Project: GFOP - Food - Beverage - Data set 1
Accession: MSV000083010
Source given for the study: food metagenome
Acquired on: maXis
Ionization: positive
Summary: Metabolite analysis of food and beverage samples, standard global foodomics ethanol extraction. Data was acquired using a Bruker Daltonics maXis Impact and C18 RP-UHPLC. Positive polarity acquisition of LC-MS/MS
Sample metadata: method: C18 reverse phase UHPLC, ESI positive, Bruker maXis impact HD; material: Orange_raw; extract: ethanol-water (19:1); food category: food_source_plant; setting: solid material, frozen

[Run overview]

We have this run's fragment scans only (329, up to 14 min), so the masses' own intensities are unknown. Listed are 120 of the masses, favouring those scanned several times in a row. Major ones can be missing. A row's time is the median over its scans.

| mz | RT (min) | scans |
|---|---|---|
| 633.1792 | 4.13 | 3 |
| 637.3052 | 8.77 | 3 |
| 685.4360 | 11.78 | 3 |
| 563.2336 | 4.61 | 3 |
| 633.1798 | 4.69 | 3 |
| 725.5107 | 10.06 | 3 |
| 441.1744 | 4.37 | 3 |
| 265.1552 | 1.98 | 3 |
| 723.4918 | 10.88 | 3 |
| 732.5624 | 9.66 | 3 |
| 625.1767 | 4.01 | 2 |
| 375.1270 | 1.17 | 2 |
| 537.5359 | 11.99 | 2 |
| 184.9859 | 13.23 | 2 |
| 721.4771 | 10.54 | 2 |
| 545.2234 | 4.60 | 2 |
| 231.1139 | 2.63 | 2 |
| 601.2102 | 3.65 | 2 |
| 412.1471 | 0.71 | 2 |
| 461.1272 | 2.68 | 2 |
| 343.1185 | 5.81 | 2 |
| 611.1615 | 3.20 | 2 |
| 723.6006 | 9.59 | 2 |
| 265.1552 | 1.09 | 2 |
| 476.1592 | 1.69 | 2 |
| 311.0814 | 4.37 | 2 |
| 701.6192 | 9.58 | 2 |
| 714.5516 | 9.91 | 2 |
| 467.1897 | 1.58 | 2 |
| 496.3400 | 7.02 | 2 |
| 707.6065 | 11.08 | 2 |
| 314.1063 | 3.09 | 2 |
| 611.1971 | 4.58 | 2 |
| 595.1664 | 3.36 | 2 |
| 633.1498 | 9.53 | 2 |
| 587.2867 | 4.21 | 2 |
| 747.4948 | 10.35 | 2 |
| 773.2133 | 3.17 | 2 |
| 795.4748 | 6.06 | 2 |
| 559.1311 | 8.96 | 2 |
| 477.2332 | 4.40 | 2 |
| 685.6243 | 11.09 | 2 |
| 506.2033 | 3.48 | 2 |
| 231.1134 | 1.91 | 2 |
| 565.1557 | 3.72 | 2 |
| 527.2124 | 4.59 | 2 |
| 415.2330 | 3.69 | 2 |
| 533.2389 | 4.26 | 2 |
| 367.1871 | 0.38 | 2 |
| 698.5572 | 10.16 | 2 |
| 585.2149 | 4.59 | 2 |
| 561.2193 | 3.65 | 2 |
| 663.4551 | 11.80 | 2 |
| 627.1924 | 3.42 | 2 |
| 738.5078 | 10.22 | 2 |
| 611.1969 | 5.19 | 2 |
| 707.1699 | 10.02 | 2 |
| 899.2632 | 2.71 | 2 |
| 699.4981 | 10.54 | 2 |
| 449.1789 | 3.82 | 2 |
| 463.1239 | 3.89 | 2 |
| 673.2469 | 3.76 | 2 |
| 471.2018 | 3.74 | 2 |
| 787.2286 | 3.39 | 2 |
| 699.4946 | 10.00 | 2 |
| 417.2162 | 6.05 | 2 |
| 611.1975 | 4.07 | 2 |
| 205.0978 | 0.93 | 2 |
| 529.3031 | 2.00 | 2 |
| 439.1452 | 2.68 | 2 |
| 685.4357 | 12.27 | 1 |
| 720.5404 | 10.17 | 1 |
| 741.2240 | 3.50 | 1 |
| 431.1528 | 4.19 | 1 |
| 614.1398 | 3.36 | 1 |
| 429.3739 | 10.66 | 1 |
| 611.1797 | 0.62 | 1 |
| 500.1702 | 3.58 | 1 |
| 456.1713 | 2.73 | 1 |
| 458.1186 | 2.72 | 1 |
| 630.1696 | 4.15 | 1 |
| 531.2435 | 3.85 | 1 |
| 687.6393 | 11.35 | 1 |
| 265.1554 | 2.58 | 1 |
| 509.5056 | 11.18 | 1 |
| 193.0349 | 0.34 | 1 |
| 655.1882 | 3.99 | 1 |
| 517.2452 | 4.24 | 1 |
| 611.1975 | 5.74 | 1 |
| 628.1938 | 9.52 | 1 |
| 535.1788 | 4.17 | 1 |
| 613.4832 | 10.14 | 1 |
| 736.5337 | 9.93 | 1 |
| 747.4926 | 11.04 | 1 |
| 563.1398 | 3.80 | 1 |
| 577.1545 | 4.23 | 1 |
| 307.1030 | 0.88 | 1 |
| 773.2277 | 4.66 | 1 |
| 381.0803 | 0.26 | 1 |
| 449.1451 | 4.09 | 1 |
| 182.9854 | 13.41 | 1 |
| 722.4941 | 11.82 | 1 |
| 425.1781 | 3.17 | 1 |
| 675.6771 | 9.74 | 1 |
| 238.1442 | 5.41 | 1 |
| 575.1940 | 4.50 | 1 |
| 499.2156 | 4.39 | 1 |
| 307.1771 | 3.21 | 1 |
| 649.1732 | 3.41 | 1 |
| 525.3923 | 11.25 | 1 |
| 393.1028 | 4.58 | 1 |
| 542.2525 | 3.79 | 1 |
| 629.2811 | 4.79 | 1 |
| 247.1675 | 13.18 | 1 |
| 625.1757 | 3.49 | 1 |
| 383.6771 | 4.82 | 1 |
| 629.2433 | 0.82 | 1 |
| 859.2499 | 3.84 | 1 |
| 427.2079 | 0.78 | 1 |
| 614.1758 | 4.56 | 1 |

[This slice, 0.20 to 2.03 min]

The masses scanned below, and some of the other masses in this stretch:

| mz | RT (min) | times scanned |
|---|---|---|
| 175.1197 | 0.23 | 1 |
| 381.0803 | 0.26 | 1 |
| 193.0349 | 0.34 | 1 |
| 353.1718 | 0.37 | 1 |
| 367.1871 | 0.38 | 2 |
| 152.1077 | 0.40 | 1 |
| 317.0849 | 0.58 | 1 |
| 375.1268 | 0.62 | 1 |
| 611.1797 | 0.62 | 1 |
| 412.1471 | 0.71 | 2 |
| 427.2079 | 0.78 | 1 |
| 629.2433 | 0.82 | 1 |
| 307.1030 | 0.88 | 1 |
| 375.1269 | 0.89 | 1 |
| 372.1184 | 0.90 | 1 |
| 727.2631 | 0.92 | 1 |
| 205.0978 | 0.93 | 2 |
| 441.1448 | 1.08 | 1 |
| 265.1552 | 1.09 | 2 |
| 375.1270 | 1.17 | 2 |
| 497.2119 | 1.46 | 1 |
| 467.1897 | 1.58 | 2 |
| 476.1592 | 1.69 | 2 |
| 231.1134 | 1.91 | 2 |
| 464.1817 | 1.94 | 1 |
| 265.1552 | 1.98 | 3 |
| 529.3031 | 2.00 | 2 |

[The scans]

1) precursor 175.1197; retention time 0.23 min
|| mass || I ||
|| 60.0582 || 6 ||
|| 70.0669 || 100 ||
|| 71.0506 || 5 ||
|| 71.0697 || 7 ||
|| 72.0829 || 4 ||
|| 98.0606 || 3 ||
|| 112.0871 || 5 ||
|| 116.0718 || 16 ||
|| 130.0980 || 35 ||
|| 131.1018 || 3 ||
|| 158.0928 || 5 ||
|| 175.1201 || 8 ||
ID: Arginine, C6H14N4O2, [M+H]+, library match (level 2). SMILES OC(=O)C(N)CCCN=C(N)N.
Peaks:
112.0871: C5H10N3+ loss of CH5NO2
116.0718: C5H10NO2+ loss of CH5N3
130.0980: C5H12N3O+ loss of CH3NO
158.0928: C6H12N3O2+ loss of NH3
175.1201: C6H15N4O2+ precursor

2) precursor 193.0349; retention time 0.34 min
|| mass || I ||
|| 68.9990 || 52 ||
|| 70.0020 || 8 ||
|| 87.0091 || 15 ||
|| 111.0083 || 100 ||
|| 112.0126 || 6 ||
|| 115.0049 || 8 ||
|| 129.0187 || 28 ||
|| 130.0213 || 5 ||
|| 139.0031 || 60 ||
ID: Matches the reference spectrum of Citric acid. Formula C6H8O7, ion [M+H]+, structure C(=O)(O)CC(O)(CC(=O)O)C(=O)O.
Peaks:
111.0083: C5H3O3+
129.0187: C5H5O4+ loss of CH2O2 + H2O

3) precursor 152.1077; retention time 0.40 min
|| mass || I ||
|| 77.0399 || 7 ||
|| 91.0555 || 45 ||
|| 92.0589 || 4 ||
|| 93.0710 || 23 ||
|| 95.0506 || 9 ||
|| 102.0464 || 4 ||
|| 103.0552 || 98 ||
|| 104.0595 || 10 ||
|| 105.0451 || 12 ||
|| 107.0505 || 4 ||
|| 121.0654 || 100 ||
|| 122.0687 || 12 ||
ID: Best ion formula, uncertain: C9H14NO+. May be an in-source fragment. (p = 0.63).
Peaks:
91.0555: C7H7+ loss of C2H7NO
93.0710: C7H9+ loss of C2H5NO
103.0552: C8H7+
121.0654: C8H9O+ loss of CH5N

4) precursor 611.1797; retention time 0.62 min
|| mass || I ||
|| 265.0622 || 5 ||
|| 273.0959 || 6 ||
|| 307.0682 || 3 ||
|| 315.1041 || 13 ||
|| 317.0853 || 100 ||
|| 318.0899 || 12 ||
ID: Candidate ion formulas, none certain: C22H36NaO18+ 0.12.

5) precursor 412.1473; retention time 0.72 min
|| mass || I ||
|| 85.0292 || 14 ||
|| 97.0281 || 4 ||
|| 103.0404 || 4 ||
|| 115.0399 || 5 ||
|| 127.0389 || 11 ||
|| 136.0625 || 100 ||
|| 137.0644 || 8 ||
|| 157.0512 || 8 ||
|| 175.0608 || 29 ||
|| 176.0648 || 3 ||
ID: Best ion formula, uncertain: C16H22N5O8+. (p = 0.59).
Peaks:
85.0292: C4H5O2+
115.0399: C5H7O3+
127.0389: C6H7O3+
136.0625: C5H6N5+
157.0512: C8H5N4+
175.0608: C7H11O5+

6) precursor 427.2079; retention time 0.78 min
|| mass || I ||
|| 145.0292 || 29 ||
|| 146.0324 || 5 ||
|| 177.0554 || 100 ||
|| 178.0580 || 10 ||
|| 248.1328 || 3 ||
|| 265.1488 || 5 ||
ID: C20H31N2O8+; most likely C20H30N2O8 as [M+H]+. No structure assigned. (p = 0.93).
Peaks:
145.0292: C9H5O2+
177.0554: C10H9O3+
Ranked candidates for C20H30N2O8 [M+H]+:
0.21 COc1cc(C=CC(=O)NCCCCNCC(=O)C(O)C(O)C(O)CO)ccc1O (in silico)
0.79 something else

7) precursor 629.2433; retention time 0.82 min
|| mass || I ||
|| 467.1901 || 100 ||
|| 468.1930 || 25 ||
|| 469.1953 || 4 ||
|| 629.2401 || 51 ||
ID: C27H42NaO15+; most likely C27H42O15 as [M+Na]+. No structure assigned. (p = 0.95).
Peaks:
467.1901: C21H32NaO10+
629.2401: C27H42NaO15+ precursor

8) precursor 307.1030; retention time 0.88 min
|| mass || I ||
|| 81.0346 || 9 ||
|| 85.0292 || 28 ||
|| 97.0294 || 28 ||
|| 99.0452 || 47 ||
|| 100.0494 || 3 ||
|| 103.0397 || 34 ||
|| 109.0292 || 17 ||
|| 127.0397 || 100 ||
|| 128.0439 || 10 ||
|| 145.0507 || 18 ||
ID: The ion is C12H19O9+. (p = 1.00).
Peaks:
81.0346: C5H5O+
85.0292: C4H5O2+
97.0294: C5H5O2+
99.0452: C5H7O2+
103.0397: C4H7O3+
109.0292: C6H5O2+
127.0397: C6H7O3+
145.0507: C6H9O4+

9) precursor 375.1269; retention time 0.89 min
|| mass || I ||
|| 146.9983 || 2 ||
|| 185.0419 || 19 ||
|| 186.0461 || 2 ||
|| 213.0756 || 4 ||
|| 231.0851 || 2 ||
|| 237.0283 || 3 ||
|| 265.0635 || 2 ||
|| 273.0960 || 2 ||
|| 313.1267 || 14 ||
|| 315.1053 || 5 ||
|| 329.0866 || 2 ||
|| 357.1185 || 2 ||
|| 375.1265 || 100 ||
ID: C14H24NaO10+; most likely C14H24O10 as [M+Na]+. No structure assigned. (p = 0.93).
Peaks:
185.0419: C6H10NaO5+
213.0756: C10H13O5+
231.0851: C8H16NaO6+
273.0960: C10H18NaO7+
313.1267: C13H22NaO7+ loss of CH2O3
315.1053: C12H20NaO8+ loss of C2H4O2
329.0866: C12H18NaO9+ loss of C2H6O
357.1185: C14H22NaO9+ loss of H2O
375.1265: C14H24NaO10+ precursor
Ranked candidates for C14H24O10 [M+Na]+:
0.11 CCOC1OC(COC(=O)CC(C)(O)CC(=O)O)C(O)C(O)C1O
0.05 CCOC1OC(CO)C(OC(=O)CC(C)(O)CC(=O)O)C(O)C1O
0.84 something else

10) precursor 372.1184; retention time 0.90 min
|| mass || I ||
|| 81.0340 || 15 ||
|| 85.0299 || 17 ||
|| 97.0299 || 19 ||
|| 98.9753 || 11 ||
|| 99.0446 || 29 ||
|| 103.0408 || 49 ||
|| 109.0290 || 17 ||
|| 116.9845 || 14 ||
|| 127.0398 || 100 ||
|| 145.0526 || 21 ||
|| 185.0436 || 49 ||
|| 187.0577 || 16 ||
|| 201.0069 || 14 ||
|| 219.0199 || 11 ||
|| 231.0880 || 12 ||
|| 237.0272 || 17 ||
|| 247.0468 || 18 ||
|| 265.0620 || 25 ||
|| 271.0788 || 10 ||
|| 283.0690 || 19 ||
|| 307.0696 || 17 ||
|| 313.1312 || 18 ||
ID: Fragments with one fitting formula: 127.0398 C6H7O3+, 109.0290 C6H5O2+, 99.0446 C5H7O2+, 81.0340 C5H5O+.

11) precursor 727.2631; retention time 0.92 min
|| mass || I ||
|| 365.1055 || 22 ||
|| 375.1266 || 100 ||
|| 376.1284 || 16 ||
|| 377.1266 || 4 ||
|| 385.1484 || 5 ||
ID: Comes out with scan 9, and the two masses fit one molecule, C14H24O10, as [M+Na]+ there and [2M+Na]+ here. That would make the ion C28H48NaO20+.
Peaks:
365.1055: C12H22NaO11+
375.1266: C14H24NaO10+

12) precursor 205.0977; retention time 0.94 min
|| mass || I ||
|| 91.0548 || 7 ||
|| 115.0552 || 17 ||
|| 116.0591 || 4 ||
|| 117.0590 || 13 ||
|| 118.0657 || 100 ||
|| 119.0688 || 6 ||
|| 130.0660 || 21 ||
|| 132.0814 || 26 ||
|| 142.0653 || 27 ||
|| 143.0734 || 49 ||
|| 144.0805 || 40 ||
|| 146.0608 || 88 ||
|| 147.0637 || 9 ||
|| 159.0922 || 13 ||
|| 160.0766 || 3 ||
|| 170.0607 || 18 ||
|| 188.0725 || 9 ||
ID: [M+H]+, C11H12N2O2, NC(Cc1c[nH]c2ccccc12)C(=O)O, Tryptophan [level 2].
Peaks:
91.0548: C7H7+
115.0552: C9H7+ loss of C2H6N2O2
118.0657: C8H8N+ loss of C3H5NO2
130.0660: C9H8N+ indolylmethyl (quinolinium)
132.0814: C9H10N+ loss of C2H3NO2
142.0653: C10H8N+ loss of CH5NO2
143.0734: C10H9N+•
144.0805: C10H10N+ loss of CH3NO2
146.0608: C9H8NO+ loss of C2H5NO
159.0922: C10H11N2+ tryptophan immonium
170.0607: C11H8NO+ loss of H2O + NH3

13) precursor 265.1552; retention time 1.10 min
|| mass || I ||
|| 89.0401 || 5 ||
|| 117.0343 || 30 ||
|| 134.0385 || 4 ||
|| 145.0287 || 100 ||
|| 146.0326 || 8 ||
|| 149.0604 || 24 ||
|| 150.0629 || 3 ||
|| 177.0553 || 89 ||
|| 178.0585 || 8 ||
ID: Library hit: Feruloylputrescine; C14H20N2O3; [M+H]+; C(CCCN)NC(=O)C=Cc1ccc(O)c(OC)c1.
Peaks:
117.0343: C8H5O+
145.0287: C9H5O2+
149.0604: C9H9O2+
177.0553: C10H9O3+ feruloyl acylium

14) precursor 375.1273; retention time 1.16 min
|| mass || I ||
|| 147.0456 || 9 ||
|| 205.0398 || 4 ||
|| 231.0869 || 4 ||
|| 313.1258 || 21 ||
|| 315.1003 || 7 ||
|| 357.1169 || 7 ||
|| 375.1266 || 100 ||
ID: C14H24NaO10+; most likely C14H24O10 as [M+Na]+. No structure assigned. Another ion of the same compound would help confirm this. (p = 0.80).
Peaks:
231.0869: C10H15O6+
313.1258: C13H22NaO7+ loss of CH2O3
357.1169: C14H22NaO9+ loss of H2O
375.1266: C14H24NaO10+ precursor

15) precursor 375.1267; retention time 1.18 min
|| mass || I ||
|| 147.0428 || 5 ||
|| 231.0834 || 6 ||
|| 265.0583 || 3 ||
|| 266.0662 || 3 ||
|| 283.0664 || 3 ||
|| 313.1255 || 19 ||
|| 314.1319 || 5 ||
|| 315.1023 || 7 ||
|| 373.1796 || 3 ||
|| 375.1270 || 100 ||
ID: C14H24NaO10+; most likely C14H24O10 as [M+Na]+. No structure assigned. Another ion of the same compound would help confirm this. (p = 0.83).
Peaks:
147.0428: C7H8NaO2+
231.0834: C8H16NaO6+
283.0664: C9H15O10+ loss of C5H9Na
313.1255: C13H22NaO7+ loss of CH2O3
375.1270: C14H24NaO10+ precursor

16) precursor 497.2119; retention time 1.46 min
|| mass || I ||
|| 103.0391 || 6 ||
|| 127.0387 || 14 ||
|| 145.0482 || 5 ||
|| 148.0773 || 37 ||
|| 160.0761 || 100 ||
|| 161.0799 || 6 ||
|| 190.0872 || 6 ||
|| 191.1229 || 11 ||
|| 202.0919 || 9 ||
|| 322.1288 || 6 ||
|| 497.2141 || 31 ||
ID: C23H33N2O10+; most likely C23H32N2O10 as [M+H]+. No structure assigned. (p = 0.98).
Peaks:
103.0391: C4H7O3+
127.0387: C6H7O3+
160.0761: C10H10NO+
190.0872: C11H12NO2+
322.1288: C16H20NO6+
497.2141: C23H33N2O10+ precursor
Ranked candidates for C23H32N2O10 [M+H]+:
0.18 CNCCc1c[nH]c2ccc(OC3OC(COC(=O)CC(C)(O)CC(=O)O)C(O)C(O)C3O)cc12 (in silico)
0.82 something else

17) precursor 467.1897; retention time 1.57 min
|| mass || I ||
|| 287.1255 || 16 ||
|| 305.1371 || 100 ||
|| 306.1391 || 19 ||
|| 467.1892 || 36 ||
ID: C21H32NaO10+; most likely C21H32O10 as [M+Na]+. No structure assigned. (p = 0.98).
Peaks:
287.1255: C15H20NaO4+
305.1371: C15H22NaO5+
467.1892: C21H32NaO10+ precursor

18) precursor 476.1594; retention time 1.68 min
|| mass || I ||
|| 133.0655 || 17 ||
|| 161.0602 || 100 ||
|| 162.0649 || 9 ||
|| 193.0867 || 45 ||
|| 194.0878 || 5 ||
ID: Best ion formula, uncertain: C20H30NO10S+. (p = 0.69).
Peaks:
133.0655: C9H9O+
161.0602: C10H9O2+
193.0867: C11H13O3+

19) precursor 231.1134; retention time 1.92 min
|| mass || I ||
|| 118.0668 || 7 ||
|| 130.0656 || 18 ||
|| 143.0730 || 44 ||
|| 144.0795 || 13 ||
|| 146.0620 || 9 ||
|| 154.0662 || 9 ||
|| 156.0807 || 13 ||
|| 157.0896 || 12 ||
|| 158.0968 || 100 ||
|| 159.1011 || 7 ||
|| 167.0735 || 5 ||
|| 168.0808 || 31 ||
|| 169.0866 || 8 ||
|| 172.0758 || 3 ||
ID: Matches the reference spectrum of Tetrahydroharman-3-carboxylic acid. Formula C13H14N2O2, ion [M+H]+, structure CC1NC(C(=O)O)Cc2c1[nH]c1ccccc21.
Peaks:
130.0656: C9H8N+ indolylmethyl (quinolinium)
143.0730: C10H9N+•
154.0662: C11H8N+ loss of C2H7NO2
156.0807: C11H10N+ loss of C2H5NO2
157.0896: C11H11N+•
158.0968: C11H12N+ loss of C2H3NO2
168.0808: C12H10N+ loss of CH5NO2

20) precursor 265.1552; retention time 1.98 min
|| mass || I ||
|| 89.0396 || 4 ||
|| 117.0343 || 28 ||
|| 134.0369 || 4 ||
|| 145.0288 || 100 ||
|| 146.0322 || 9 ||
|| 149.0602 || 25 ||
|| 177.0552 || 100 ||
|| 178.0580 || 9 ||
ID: Putatively Feruloylputrescine (C14H20N2O3, [M+H]+): COc1cc(C=CC(=O)NCCCCN)ccc1O Regioisomers cannot be ruled out by MS2.
Peaks:
89.0396: C7H5+
117.0343: C8H5O+
145.0288: C9H5O2+
149.0602: C9H9O2+
177.0552: C10H9O3+ feruloyl acylium

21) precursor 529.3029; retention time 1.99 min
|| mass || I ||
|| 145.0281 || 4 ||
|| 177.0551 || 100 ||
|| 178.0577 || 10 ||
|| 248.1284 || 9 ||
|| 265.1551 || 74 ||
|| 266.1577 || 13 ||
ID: Comes out with scan 20, and the two masses fit one molecule, C14H20N2O3, as [M+H]+ there and [2M+H]+ here. So this ion is probably C28H41N4O6+.
Peaks:
177.0551: C10H9O3+
248.1284: C14H18NO3+
265.1551: C14H21N2O3+

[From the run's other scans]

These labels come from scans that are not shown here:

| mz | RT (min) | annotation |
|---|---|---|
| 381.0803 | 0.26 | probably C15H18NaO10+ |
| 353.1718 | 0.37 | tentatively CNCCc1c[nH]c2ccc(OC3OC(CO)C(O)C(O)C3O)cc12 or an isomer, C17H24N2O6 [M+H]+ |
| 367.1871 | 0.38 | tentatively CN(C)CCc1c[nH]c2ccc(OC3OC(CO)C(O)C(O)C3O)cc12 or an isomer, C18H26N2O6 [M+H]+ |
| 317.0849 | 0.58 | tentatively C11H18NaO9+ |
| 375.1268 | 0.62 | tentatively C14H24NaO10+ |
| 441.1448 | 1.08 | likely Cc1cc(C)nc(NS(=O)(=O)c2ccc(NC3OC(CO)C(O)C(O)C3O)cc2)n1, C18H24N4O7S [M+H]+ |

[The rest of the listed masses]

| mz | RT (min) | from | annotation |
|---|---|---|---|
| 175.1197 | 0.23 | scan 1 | putatively Arginine, C6H14N4O2 [M+H]+ |
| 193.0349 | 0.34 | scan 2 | putatively Citric acid, C6H8O7 [M+H]+ |
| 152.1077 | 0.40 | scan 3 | tentatively C9H14NO+ |
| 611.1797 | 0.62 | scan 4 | unassigned |
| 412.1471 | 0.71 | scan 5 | tentatively C16H22N5O8+ |
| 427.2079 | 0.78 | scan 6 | probably C20H30N2O8 [M+H]+ |
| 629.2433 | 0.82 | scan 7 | probably C27H42O15 [M+Na]+ |
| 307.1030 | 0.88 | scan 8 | C12H19O9+ |
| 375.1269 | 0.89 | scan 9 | probably C14H24O10 [M+Na]+ |
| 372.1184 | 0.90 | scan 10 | unassigned |
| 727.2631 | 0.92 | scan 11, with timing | probably [2M+Na]+ of the molecule that gives 375.1269 (C14H24O10) |
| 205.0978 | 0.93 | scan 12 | putatively Tryptophan, C11H12N2O2 [M+H]+ |
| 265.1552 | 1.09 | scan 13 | putatively Feruloylputrescine, C14H20N2O3 [M+H]+ |
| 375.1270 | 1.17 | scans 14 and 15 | probably C14H24O10 [M+Na]+ |
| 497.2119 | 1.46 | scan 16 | probably C23H32N2O10 [M+H]+ |
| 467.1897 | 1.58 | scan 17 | probably C21H32O10 [M+Na]+ |
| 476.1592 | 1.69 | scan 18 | tentatively C20H30NO10S+ |
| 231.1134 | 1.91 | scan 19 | putatively Tetrahydroharman-3-carboxylic acid, C13H14N2O2 [M+H]+ |
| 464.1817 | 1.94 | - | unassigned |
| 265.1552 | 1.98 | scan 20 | putatively Feruloylputrescine, C14H20N2O3 [M+H]+ |
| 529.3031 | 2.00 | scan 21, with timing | probably [2M+H]+ of the molecule that gives 265.1552 (putatively Feruloylputrescine) |

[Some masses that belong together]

- At 0.89 min, 2 masses probably come from one molecule, C14H24O10: 375.1269 [M+Na]+ and 727.2631 [2M+Na]+.
- At 1.98 min, 2 masses probably come from one molecule, putatively Feruloylputrescine (C14H20N2O3): 265.1552 [M+H]+ and 529.3031 [2M+H]+.